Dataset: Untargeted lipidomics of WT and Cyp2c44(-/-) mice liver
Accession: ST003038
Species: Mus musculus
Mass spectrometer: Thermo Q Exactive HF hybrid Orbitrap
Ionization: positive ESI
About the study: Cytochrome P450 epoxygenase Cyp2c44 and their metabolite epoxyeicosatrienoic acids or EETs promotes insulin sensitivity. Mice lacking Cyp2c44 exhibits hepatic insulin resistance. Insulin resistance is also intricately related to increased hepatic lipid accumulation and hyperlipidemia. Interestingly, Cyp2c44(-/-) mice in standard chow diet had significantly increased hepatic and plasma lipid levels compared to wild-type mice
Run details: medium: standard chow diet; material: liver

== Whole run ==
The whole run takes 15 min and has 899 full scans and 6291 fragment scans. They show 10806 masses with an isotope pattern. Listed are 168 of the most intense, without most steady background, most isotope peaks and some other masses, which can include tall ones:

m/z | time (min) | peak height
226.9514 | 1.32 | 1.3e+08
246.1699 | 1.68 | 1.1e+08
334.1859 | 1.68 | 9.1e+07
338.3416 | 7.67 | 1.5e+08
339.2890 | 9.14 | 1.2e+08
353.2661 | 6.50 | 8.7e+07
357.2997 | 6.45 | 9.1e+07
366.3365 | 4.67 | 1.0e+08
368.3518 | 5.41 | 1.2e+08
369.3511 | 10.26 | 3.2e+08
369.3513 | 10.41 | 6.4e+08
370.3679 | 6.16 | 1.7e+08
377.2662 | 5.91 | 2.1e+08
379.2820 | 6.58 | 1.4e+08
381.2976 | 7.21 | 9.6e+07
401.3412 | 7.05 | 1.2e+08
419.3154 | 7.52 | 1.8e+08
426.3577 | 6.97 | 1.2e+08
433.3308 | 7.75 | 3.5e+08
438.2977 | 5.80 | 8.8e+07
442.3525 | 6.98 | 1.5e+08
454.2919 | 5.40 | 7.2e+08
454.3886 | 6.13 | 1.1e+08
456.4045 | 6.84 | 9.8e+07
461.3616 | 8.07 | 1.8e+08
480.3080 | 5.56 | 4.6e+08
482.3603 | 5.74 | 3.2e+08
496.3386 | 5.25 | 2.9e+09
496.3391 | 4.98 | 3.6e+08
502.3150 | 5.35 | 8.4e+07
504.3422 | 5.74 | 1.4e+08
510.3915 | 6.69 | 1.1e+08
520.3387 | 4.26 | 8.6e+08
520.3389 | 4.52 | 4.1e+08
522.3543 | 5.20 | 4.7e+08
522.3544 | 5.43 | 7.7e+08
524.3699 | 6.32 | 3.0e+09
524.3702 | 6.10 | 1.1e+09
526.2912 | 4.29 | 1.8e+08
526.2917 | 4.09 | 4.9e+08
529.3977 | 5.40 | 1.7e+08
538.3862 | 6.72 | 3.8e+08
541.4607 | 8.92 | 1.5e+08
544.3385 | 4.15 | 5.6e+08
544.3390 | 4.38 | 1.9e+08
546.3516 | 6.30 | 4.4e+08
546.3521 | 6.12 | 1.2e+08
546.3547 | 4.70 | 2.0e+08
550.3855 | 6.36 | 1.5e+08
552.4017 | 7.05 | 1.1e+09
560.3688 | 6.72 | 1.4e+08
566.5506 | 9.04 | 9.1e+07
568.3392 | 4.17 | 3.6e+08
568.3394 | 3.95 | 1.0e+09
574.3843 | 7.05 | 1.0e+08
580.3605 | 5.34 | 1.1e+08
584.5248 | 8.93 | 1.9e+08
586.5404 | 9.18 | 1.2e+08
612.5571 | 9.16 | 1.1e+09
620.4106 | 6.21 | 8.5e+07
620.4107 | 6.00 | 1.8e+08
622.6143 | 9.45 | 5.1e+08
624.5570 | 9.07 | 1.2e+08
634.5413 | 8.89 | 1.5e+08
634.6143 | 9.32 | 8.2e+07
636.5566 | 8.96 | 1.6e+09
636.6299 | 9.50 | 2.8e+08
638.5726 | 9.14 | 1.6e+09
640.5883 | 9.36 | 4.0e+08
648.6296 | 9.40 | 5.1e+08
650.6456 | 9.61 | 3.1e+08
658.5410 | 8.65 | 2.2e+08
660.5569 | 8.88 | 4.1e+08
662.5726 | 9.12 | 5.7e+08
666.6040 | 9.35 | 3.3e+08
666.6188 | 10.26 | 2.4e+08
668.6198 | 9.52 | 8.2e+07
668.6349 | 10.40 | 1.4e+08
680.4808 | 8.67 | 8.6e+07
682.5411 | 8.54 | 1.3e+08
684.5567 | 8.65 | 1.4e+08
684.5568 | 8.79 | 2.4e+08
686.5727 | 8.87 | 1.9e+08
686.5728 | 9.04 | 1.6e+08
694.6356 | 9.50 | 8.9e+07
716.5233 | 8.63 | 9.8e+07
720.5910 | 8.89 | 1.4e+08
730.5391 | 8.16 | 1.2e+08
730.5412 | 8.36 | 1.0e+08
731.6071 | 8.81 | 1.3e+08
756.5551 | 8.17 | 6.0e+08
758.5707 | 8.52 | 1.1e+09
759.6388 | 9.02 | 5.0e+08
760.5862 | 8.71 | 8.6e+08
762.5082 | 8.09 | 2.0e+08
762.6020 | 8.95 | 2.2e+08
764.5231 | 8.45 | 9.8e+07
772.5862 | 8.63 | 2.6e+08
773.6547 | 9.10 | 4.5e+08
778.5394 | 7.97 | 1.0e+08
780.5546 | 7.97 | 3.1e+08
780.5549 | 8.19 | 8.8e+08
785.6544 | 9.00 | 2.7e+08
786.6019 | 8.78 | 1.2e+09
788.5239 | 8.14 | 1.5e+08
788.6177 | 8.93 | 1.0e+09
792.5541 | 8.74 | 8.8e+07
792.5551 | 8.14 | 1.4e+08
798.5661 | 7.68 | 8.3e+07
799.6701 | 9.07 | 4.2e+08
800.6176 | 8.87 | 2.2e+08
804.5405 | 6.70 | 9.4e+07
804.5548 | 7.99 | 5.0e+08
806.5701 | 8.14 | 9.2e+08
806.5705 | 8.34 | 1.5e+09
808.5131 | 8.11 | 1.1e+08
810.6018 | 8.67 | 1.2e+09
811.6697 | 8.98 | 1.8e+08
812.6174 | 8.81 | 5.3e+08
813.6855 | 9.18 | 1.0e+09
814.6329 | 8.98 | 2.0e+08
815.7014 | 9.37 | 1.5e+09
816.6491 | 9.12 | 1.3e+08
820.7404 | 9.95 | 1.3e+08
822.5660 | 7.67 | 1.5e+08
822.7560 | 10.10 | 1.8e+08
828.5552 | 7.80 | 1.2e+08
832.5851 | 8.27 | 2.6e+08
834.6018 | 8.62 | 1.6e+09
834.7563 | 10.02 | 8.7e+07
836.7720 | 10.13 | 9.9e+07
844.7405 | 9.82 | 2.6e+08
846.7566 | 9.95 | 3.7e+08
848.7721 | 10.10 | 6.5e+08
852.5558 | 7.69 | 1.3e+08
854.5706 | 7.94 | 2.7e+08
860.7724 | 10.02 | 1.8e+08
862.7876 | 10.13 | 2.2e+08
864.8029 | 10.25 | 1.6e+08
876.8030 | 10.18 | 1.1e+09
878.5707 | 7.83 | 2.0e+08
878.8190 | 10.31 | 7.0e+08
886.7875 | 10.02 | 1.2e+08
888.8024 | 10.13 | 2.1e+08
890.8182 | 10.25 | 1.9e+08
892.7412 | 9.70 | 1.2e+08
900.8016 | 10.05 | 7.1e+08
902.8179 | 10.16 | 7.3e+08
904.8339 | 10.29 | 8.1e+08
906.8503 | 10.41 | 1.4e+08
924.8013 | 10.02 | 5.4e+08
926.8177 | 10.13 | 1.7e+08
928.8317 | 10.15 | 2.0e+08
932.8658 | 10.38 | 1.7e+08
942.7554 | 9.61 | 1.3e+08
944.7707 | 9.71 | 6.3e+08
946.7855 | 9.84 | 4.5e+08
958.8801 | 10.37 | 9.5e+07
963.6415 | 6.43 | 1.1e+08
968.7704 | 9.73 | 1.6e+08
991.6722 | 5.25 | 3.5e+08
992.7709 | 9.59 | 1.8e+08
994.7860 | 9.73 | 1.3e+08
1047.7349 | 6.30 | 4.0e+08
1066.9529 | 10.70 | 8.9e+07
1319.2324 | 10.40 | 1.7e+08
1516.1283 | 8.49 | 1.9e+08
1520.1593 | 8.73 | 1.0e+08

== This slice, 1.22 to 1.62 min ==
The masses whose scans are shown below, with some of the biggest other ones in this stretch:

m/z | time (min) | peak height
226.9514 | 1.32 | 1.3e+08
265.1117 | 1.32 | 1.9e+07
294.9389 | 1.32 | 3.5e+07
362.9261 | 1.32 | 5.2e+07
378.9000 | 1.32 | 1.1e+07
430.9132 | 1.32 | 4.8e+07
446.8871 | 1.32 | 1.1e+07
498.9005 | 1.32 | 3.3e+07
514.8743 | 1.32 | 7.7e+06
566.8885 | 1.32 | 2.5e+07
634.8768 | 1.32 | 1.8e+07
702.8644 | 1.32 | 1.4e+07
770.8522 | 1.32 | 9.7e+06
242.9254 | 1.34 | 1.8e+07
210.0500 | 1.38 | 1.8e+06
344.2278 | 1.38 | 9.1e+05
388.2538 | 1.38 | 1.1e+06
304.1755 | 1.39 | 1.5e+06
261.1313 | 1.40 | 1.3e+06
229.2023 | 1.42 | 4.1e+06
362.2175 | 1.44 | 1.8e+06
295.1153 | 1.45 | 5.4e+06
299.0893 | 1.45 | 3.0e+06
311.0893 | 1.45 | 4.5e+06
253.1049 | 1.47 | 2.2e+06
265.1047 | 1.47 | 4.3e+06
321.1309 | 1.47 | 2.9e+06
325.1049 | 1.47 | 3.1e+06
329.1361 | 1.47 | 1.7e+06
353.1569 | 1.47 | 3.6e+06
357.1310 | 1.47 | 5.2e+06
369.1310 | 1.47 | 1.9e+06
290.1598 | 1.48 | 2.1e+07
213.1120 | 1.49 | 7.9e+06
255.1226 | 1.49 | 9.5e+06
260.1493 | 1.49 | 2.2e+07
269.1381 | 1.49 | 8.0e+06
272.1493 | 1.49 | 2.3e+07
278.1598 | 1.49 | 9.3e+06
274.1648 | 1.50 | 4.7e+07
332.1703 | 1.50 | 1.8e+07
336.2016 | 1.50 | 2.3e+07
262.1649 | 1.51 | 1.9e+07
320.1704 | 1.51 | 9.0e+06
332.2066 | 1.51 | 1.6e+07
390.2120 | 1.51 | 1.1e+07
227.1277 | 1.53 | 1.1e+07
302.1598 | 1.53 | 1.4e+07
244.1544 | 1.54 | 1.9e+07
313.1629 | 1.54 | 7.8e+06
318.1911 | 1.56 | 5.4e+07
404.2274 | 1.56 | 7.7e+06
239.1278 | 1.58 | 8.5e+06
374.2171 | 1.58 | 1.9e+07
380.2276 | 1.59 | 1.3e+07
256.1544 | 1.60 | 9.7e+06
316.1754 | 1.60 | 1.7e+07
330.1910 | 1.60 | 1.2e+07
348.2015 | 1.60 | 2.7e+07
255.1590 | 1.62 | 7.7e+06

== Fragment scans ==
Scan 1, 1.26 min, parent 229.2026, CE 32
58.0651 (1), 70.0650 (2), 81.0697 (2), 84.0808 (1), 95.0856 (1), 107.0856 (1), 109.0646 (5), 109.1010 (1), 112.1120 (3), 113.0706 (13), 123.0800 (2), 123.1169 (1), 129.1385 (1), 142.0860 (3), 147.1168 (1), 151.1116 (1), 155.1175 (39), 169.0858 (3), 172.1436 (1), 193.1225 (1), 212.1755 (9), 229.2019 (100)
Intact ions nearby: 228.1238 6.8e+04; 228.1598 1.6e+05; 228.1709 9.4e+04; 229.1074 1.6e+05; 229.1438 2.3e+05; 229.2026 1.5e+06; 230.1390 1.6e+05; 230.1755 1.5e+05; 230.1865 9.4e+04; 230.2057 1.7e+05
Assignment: Likely formula C11H24N4O ([M+H]+, ion C11H25N4O+). Estimated probability 0.89.
Peaks: 229.2019: C11H25N4O+ precursor | 212.1755: C11H22N3O+ | 155.1175: C8H15N2O+ | 113.0706: C5H9N2O+ | 112.1120: C7H14N+ | 109.0646: C7H9O+ | 70.0650: C4H8N+
Structure candidates for C11H24N4O [M+H]+, most likely first: 0.15 NCCCNCCCCN1CCCNC1=O (in silico) | 0.03 N-(3-aminopropyl)-N'-(3-isocyanatopropyl)butane-1,4-diamine, NCCCNCCCCNCCCN=C=O | 0.82 none of these

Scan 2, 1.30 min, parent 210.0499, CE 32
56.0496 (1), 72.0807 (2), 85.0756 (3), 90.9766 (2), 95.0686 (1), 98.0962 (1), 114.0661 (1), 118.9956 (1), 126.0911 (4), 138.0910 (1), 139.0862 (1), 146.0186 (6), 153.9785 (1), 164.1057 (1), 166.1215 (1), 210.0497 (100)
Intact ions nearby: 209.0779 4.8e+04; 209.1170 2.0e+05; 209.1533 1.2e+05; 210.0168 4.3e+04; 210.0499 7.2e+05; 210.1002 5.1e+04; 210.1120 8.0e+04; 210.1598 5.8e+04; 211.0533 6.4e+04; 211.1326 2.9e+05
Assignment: Small ions: 85.0756 C4H9N2+, 56.0496 C3H6N+.

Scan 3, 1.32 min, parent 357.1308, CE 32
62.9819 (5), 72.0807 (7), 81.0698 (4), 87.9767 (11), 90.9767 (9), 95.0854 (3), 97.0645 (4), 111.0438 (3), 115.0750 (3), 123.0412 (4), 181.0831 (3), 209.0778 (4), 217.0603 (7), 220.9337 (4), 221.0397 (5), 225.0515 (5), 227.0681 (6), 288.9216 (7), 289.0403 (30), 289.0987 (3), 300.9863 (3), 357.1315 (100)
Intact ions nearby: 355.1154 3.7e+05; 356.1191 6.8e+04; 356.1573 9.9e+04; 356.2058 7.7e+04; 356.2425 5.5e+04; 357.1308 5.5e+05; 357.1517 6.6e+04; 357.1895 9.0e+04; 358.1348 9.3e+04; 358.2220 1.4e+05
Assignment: Ion formula C18H22NaO6+; adduct and structure open. This scan alone may not settle the call.

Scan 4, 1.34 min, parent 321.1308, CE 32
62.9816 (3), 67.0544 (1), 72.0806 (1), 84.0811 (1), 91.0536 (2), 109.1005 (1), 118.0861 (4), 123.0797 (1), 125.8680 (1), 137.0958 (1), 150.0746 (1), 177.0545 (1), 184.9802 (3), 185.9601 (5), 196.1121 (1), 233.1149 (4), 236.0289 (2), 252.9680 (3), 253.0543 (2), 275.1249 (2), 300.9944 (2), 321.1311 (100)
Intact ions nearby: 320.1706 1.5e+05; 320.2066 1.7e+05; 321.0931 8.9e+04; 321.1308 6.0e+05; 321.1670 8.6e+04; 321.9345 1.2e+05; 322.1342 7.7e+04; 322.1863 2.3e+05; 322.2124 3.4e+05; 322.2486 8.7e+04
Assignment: Precursor loses CH2O2 to 275.1249. Small ions: 118.0861 C5H12NO2+, 109.1005 C8H13+, 91.0536 C7H7+, 84.0811 C5H10N+, 72.0806 C4H10N+, 67.0544 C5H7+.

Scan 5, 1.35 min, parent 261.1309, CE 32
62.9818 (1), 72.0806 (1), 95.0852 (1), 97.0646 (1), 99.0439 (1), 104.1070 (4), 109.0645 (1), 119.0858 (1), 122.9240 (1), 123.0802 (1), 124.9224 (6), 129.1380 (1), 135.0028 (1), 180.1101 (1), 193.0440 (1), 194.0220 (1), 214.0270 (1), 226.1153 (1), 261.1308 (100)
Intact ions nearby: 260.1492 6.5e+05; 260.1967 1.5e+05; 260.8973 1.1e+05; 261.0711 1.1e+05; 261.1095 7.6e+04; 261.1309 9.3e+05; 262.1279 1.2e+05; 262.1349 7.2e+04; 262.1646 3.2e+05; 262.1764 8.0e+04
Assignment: Ion formula C10H22NaO6+; adduct and structure open. Another ion of the same compound would help confirm this.

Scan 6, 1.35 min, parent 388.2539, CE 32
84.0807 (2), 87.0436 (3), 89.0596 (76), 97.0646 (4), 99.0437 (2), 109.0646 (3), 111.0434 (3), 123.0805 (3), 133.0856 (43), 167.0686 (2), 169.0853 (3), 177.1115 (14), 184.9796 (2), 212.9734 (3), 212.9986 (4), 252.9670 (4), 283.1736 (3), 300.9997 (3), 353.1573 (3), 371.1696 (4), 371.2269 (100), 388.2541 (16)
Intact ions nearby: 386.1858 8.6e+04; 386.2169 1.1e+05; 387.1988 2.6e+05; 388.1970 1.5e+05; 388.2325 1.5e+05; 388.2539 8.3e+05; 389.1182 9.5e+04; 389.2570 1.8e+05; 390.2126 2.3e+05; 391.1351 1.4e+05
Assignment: [M+NH4]+ of C16H34O9, probably Octaethylene glycol, OCCOCCOCCOCCOCCOCCOCCOCCO. Estimated probability 0.89. Class: Organooxygen compounds.
Peaks: 388.2541: C16H38NO9+ precursor | 371.2269: C16H35O9+ | 177.1115: C8H17O4+ (piece *CCOCCOCCOCCO) | 133.0856: C6H13O3+ (piece *CCOCCOCCO) | 97.0646: C6H9O+ | 89.0596: C4H9O2+ (piece *CCOCCO)
Structure candidates for C16H34O9 [M+NH4]+, most likely first: 0.89 Octaethylene glycol, OCCOCCOCCOCCOCCOCCOCCOCCO | 0.11 none of these

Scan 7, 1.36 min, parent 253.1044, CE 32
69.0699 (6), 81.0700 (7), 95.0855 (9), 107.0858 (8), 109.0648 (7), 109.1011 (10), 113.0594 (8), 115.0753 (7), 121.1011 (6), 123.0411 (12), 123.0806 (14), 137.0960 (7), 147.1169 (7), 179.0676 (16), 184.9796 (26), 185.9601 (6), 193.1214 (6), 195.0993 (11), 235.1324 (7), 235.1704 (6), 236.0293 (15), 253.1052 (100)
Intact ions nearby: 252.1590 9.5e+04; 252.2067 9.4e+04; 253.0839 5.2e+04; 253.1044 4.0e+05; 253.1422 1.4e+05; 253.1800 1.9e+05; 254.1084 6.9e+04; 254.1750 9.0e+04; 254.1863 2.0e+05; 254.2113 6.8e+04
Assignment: Small ions: 109.1011 C8H13+, 107.0858 C8H11+, 95.0855 C7H11+, 81.0700 C6H9+, 69.0699 C5H9+.

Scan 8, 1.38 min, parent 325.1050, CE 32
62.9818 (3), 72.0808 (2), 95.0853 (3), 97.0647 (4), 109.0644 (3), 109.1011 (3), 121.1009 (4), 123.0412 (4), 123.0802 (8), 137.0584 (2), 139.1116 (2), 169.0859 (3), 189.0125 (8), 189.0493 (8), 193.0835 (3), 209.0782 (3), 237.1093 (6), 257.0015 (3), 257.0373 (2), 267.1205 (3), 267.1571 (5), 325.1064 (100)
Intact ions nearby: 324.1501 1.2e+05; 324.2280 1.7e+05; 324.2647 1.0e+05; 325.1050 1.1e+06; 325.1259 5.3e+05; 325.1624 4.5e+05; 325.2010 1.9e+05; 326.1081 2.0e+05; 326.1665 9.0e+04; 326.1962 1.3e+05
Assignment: Ion formula C14H22KO6+; adduct and structure open. Another ion of the same compound would help confirm this. The spectrum may be mixed.

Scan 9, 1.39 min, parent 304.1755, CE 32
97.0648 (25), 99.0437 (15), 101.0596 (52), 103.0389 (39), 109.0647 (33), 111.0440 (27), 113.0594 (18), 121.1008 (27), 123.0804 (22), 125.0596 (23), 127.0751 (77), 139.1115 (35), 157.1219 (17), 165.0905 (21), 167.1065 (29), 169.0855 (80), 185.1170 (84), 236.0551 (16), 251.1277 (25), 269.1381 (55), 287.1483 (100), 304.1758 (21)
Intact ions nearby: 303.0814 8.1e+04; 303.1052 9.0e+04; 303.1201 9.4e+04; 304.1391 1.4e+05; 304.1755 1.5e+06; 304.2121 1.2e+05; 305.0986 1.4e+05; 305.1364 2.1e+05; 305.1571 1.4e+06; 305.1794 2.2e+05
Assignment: Ion formula C14H26NO6+; adduct and structure open. Estimated probability 1.00.
Peaks: 304.1758: C14H26NO6+ precursor | 287.1483: C14H23O6+ | 269.1381: C14H21O5+ | 251.1277: C14H19O4+ | 185.1170: C10H17O3+ | 169.0855: C9H13O3+ | 167.1065: C10H15O2+ | 165.0905: C10H13O2+ | 157.1219: C9H17O2+ | 139.1115: C9H15O+ | 127.0751: C7H11O2+ | 125.0596: C7H9O2+ | 113.0594: C6H9O2+ | 111.0440: C6H7O2+ | 109.0647: C7H9O+ | 103.0389: C4H7O3+ | 101.0596: C5H9O2+ | 99.0437: C5H7O2+ | 97.0648: C6H9O+

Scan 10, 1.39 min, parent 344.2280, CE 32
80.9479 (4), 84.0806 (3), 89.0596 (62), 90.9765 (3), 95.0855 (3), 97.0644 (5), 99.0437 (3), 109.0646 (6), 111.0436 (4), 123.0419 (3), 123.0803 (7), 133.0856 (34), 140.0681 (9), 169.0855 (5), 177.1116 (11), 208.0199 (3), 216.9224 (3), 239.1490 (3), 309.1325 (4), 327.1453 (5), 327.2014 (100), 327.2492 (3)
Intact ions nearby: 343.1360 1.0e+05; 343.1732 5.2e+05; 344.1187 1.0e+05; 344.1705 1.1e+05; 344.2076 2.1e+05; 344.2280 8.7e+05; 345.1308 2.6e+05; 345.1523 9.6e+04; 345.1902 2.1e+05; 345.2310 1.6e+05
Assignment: heptaethylene glycol, OCCOCCOCCOCCOCCOCCOCCO; C14H30O8, [M+NH4]+. No standard was run. Estimated probability 0.92. Class: Organooxygen compounds.
Peaks: 327.2014: C14H31O8+ | 177.1116: C8H17O4+ (piece *CCOCCOCCOCCO) | 169.0855: C9H13O3+ | 133.0856: C6H13O3+ (piece *CCOCCOCCO) | 111.0436: C6H7O2+ | 109.0646: C7H9O+ | 97.0644: C6H9O+ | 89.0596: C4H9O2+ (piece *CCOCCO)
Structure candidates for C14H30O8 [M+NH4]+, most likely first: 0.92 heptaethylene glycol, OCCOCCOCCOCCOCCOCCOCCO | 0.08 none of these

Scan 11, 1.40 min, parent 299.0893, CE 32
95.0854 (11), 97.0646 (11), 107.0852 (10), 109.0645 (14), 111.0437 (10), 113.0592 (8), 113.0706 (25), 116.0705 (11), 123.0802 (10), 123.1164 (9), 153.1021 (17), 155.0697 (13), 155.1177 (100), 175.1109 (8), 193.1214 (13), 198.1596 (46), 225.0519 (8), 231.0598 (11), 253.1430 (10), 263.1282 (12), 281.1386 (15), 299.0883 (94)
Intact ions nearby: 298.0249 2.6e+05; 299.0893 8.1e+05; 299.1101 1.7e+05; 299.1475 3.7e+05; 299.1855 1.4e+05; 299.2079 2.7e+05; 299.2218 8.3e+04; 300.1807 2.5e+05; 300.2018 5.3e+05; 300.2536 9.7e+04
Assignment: Ion formula probably C12H20KO6+. Another ion of the same compound would help confirm this. The spectrum may be mixed.

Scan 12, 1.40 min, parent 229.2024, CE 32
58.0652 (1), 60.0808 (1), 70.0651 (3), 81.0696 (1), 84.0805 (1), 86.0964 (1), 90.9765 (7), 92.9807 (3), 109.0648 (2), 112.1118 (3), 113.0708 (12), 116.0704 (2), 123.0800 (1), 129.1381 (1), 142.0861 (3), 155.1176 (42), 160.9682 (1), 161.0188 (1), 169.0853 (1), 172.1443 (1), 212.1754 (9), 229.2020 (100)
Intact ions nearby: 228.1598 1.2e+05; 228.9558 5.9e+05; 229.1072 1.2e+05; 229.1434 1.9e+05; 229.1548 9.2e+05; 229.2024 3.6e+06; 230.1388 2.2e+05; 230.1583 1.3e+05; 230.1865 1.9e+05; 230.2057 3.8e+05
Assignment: Likely formula C11H24N4O ([M+H]+, ion C11H25N4O+). Estimated probability 0.90.
Peaks: 229.2020: C11H25N4O+ precursor | 212.1754: C11H22N3O+ | 155.1176: C8H15N2O+ | 113.0708: C5H9N2O+ | 112.1118: C7H14N+ | 70.0651: C4H8N+
Structure candidates for C11H24N4O [M+H]+, most likely first: 0.15 NCCCNCCCCN1CCCNC1=O (in silico) | 0.03 N-(3-aminopropyl)-N'-(3-isocyanatopropyl)butane-1,4-diamine, NCCCNCCCCNCCCN=C=O | 0.82 none of these

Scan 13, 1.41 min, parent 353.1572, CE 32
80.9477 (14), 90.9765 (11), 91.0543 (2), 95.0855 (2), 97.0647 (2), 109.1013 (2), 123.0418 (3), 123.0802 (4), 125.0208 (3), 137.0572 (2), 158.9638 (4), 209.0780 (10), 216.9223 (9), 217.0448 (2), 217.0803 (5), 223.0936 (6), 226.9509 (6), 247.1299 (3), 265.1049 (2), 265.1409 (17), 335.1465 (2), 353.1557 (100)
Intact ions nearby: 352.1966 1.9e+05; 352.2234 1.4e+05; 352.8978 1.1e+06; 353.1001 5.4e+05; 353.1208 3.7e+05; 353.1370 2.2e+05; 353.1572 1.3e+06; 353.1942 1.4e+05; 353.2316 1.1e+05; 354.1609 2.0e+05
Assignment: Likely formula C16H26O7 ([M+Na]+, ion C16H26NaO7+). Another ion of the same compound would help confirm this. Estimated probability 0.91.
Peaks: 353.1557: C16H26NaO7+ precursor | 335.1465: C16H24NaO6+ | 265.1409: C13H22NaO4+ | 247.1299: C13H20NaO3+ | 223.0936: C10H16NaO4+ | 209.0780: C9H14NaO4+ | 137.0572: C6H10NaO2+ | 125.0208: C4H6NaO3+ | 123.0418: C5H8NaO2+ | 109.1013: C8H13+ | 97.0647: C6H9O+ | 95.0855: C7H11+ | 91.0543: C7H7+

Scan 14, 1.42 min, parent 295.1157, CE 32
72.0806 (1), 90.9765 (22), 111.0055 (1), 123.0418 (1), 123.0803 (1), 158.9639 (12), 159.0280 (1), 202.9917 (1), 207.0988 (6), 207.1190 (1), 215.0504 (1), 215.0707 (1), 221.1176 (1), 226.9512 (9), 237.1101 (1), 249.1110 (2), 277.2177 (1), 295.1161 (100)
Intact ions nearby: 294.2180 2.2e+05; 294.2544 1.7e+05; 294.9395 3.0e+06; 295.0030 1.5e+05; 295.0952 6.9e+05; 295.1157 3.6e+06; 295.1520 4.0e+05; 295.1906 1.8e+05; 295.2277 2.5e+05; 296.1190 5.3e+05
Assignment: Ion formula probably C13H20NaO6+. This scan alone may not settle the call. The spectrum may be mixed.

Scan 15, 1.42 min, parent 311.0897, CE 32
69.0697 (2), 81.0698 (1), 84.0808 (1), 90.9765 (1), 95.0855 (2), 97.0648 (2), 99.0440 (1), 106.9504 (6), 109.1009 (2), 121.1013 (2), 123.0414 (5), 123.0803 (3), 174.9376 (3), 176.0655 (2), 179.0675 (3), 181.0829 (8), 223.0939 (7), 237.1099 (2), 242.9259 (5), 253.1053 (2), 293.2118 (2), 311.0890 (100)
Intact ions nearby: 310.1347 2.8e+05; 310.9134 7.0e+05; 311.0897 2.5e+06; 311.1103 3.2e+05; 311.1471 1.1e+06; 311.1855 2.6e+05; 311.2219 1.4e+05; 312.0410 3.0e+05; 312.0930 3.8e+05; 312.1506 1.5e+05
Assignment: Elutes with scan 14, and together they fit one molecule, C13H20O6, as [M+Na]+ there and [M+K]+ here. Without that clue: Small ions: 109.1009 C8H13+, 95.0855 C7H11+, 84.0808 C5H10N+, 81.0698 C6H9+, 69.0697 C5H9+. The spectrum may be mixed.

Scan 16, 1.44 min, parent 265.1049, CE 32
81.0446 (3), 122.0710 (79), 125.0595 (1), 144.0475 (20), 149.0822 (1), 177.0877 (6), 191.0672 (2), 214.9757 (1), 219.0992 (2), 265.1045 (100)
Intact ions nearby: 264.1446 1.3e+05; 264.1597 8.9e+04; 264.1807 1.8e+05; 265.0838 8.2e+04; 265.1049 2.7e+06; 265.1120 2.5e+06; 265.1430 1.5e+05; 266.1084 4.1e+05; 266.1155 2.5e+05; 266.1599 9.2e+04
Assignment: Ion formula C12H18NaO5+; adduct and structure open. Another ion of the same compound would help confirm this. Estimated probability 0.97.
Peaks: 265.1045: C12H18NaO5+ precursor | 177.0877: C9H14NaO2+

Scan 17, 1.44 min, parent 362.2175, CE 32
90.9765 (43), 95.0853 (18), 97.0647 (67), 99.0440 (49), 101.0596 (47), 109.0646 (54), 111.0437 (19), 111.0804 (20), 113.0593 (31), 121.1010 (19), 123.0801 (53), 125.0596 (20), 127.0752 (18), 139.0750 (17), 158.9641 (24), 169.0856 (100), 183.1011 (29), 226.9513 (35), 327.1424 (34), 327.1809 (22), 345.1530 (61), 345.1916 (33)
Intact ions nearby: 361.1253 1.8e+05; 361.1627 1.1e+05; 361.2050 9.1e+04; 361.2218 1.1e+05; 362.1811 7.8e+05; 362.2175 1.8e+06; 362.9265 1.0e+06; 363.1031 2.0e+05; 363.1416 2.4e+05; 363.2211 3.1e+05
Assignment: Likely formula C17H28O7 ([M+NH4]+, ion C17H32NO7+). This scan alone may not settle the call. Estimated probability 0.81.
Peaks: 345.1916: C17H29O7+ | 327.1809: C17H27O6+ | 183.1011: C10H15O3+ | 169.0856: C9H13O3+ | 139.0750: C8H11O2+ | 127.0752: C7H11O2+ | 125.0596: C7H9O2+ | 113.0593: C6H9O2+ | 111.0804: C7H11O+ | 111.0437: C6H7O2+ | 109.0646: C7H9O+ | 101.0596: C5H9O2+ | 99.0440: C5H7O2+ | 97.0647: C6H9O+ | 95.0853: C7H11+

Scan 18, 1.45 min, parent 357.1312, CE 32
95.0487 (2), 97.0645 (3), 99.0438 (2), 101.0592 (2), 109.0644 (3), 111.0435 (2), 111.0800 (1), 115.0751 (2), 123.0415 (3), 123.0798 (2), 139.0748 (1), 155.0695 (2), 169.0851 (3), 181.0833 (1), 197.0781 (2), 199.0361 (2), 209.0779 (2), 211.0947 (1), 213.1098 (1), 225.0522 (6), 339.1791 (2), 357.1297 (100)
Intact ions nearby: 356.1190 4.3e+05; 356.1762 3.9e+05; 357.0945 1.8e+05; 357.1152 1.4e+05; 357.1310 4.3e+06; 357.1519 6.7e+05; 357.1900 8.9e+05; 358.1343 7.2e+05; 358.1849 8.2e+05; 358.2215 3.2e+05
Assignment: Likely formula C15H26O7 ([M+K]+, ion C15H26KO7+). Another ion of the same compound would help confirm this. Estimated probability 0.83.
Peaks: 357.1297: C15H26KO7+ precursor | 225.0522: C9H14KO4+ | 199.0361: C7H12KO4+ | 169.0851: C9H13O3+ | 155.0695: C8H11O3+ | 139.0748: C8H11O2+ | 115.0751: C6H11O2+ | 111.0800: C7H11O+ | 111.0435: C6H7O2+ | 109.0644: C7H9O+ | 101.0592: C5H9O2+ | 99.0438: C5H7O2+ | 97.0645: C6H9O+ | 95.0487: C6H7O+

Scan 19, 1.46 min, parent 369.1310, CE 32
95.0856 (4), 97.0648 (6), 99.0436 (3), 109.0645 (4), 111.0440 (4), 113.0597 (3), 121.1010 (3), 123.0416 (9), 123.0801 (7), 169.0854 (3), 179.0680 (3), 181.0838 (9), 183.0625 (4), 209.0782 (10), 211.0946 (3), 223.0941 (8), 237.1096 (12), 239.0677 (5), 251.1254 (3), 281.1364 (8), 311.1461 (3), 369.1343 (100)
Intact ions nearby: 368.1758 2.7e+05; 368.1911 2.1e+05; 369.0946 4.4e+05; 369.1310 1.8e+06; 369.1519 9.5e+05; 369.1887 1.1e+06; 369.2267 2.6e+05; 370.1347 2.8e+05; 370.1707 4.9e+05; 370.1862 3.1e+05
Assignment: Small ions: 95.0856 C7H11+. Candidate ion formulas, none certain: C19H22NaO6+ 0.18. The spectrum may be mixed.

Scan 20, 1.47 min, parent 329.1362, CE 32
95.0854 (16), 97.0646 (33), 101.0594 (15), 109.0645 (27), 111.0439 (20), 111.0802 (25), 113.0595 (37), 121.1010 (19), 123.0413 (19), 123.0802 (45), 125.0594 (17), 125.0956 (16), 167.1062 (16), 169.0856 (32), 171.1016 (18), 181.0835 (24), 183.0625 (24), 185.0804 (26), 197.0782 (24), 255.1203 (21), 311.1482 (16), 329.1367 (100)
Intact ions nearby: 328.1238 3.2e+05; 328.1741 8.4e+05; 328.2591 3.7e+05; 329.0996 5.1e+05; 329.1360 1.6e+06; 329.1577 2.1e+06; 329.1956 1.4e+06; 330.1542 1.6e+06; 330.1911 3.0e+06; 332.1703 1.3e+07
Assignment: Ion formula probably C17H22NaO5+. Estimated probability 0.80. The spectrum may be mixed.
Peaks: 329.1367: C17H22NaO5+ precursor | 197.0782: C8H14NaO4+ | 185.0804: C9H13O4+ | 183.0625: C7H12NaO4+ | 181.0835: C8H14NaO3+ | 171.1016: C9H15O3+ | 169.0856: C9H13O3+ | 167.1062: C10H15O2+ | 125.0956: C8H13O+ | 125.0594: C7H9O2+ | 123.0413: C5H8NaO2+ | 113.0595: C6H9O2+ | 111.0802: C7H11O+ | 111.0439: C6H7O2+ | 109.0645: C7H9O+ | 101.0594: C5H9O2+ | 97.0646: C6H9O+ | 95.0854: C7H11+

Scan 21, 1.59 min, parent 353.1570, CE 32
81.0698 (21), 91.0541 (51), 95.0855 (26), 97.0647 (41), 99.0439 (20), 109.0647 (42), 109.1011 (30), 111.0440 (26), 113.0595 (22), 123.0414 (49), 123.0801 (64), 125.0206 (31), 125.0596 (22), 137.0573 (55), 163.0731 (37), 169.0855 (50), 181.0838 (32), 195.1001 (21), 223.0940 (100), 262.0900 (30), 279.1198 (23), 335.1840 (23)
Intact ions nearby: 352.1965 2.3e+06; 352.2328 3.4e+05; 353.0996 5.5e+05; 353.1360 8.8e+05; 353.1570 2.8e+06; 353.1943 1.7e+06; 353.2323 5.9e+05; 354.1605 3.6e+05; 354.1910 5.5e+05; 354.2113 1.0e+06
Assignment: Small ions: 109.1011 C8H13+, 95.0855 C7H11+, 91.0541 C7H7+, 81.0698 C6H9+. The spectrum may be mixed.

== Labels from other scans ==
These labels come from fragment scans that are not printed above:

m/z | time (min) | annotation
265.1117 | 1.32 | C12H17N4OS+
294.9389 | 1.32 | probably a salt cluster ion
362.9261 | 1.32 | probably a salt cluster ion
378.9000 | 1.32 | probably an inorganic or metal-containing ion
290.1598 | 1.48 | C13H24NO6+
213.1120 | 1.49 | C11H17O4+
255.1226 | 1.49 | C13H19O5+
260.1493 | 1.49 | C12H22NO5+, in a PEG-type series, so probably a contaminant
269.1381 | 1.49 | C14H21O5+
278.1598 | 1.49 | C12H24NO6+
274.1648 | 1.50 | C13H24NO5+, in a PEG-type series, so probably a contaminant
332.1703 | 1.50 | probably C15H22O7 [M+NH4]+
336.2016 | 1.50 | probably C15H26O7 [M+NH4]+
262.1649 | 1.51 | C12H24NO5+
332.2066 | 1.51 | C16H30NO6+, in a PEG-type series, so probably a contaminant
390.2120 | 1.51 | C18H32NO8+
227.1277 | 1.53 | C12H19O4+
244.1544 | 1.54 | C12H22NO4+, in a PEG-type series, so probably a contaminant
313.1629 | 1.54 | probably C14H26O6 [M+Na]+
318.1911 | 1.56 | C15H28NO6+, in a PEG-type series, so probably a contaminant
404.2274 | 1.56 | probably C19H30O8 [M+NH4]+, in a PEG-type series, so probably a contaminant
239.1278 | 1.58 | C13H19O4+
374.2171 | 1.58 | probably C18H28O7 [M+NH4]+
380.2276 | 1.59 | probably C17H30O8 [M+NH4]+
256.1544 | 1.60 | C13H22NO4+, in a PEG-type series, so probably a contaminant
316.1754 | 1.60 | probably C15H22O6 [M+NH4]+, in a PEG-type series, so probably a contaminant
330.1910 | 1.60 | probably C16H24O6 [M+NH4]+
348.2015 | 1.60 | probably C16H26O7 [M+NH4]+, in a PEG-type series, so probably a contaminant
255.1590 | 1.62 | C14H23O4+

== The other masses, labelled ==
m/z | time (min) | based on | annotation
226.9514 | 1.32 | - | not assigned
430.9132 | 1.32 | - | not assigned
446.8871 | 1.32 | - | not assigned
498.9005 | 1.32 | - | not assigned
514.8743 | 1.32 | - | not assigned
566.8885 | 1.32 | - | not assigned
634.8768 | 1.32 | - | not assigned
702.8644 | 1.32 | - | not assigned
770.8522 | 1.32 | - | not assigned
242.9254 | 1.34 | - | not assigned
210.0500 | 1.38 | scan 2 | not assigned
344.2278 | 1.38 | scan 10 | heptaethylene glycol, C14H30O8 [M+NH4]+, usually a lab contaminant
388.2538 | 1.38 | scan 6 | likely Octaethylene glycol, C16H34O9 [M+NH4]+, usually a lab contaminant
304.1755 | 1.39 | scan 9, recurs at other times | C14H26NO6+ (perhaps background, or a peak's tail)
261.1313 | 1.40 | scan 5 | probably C10H22NaO6+
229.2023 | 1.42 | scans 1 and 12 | probably C11H24N4O [M+H]+
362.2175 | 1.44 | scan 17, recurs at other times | probably C17H28O7 [M+NH4]+ (perhaps background, or a peak's tail)
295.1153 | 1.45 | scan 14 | tentatively C13H20NaO6+ (the spectrum may be mixed)
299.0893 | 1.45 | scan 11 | tentatively C12H20KO6+ (the spectrum may be mixed)
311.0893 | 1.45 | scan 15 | not assigned
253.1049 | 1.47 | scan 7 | not assigned
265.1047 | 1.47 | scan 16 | probably C12H18NaO5+
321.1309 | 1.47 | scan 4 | not assigned
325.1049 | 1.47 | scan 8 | probably C14H22KO6+ (the spectrum may be mixed)
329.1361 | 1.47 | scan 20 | tentatively C17H22NaO5+ (the spectrum may be mixed)
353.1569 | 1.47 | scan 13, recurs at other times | probably C16H26O7 [M+Na]+ (perhaps background, or a peak's tail)
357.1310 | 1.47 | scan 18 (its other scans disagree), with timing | probably [M+K]+ of the molecule that gives 336.2016 (C15H26O7)
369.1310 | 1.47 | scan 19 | not assigned
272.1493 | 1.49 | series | likely an ethoxylated polymer, one of a series 44.026 Da apart in neutral mass
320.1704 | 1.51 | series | likely an ethoxylated polymer, one of a series 44.026 Da apart in neutral mass
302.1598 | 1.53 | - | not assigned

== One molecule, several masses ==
- At 1.50 min, 2 masses probably come from one molecule, C15H26O7: 336.2016 [M+NH4]+ and 357.1310 [M+K]+.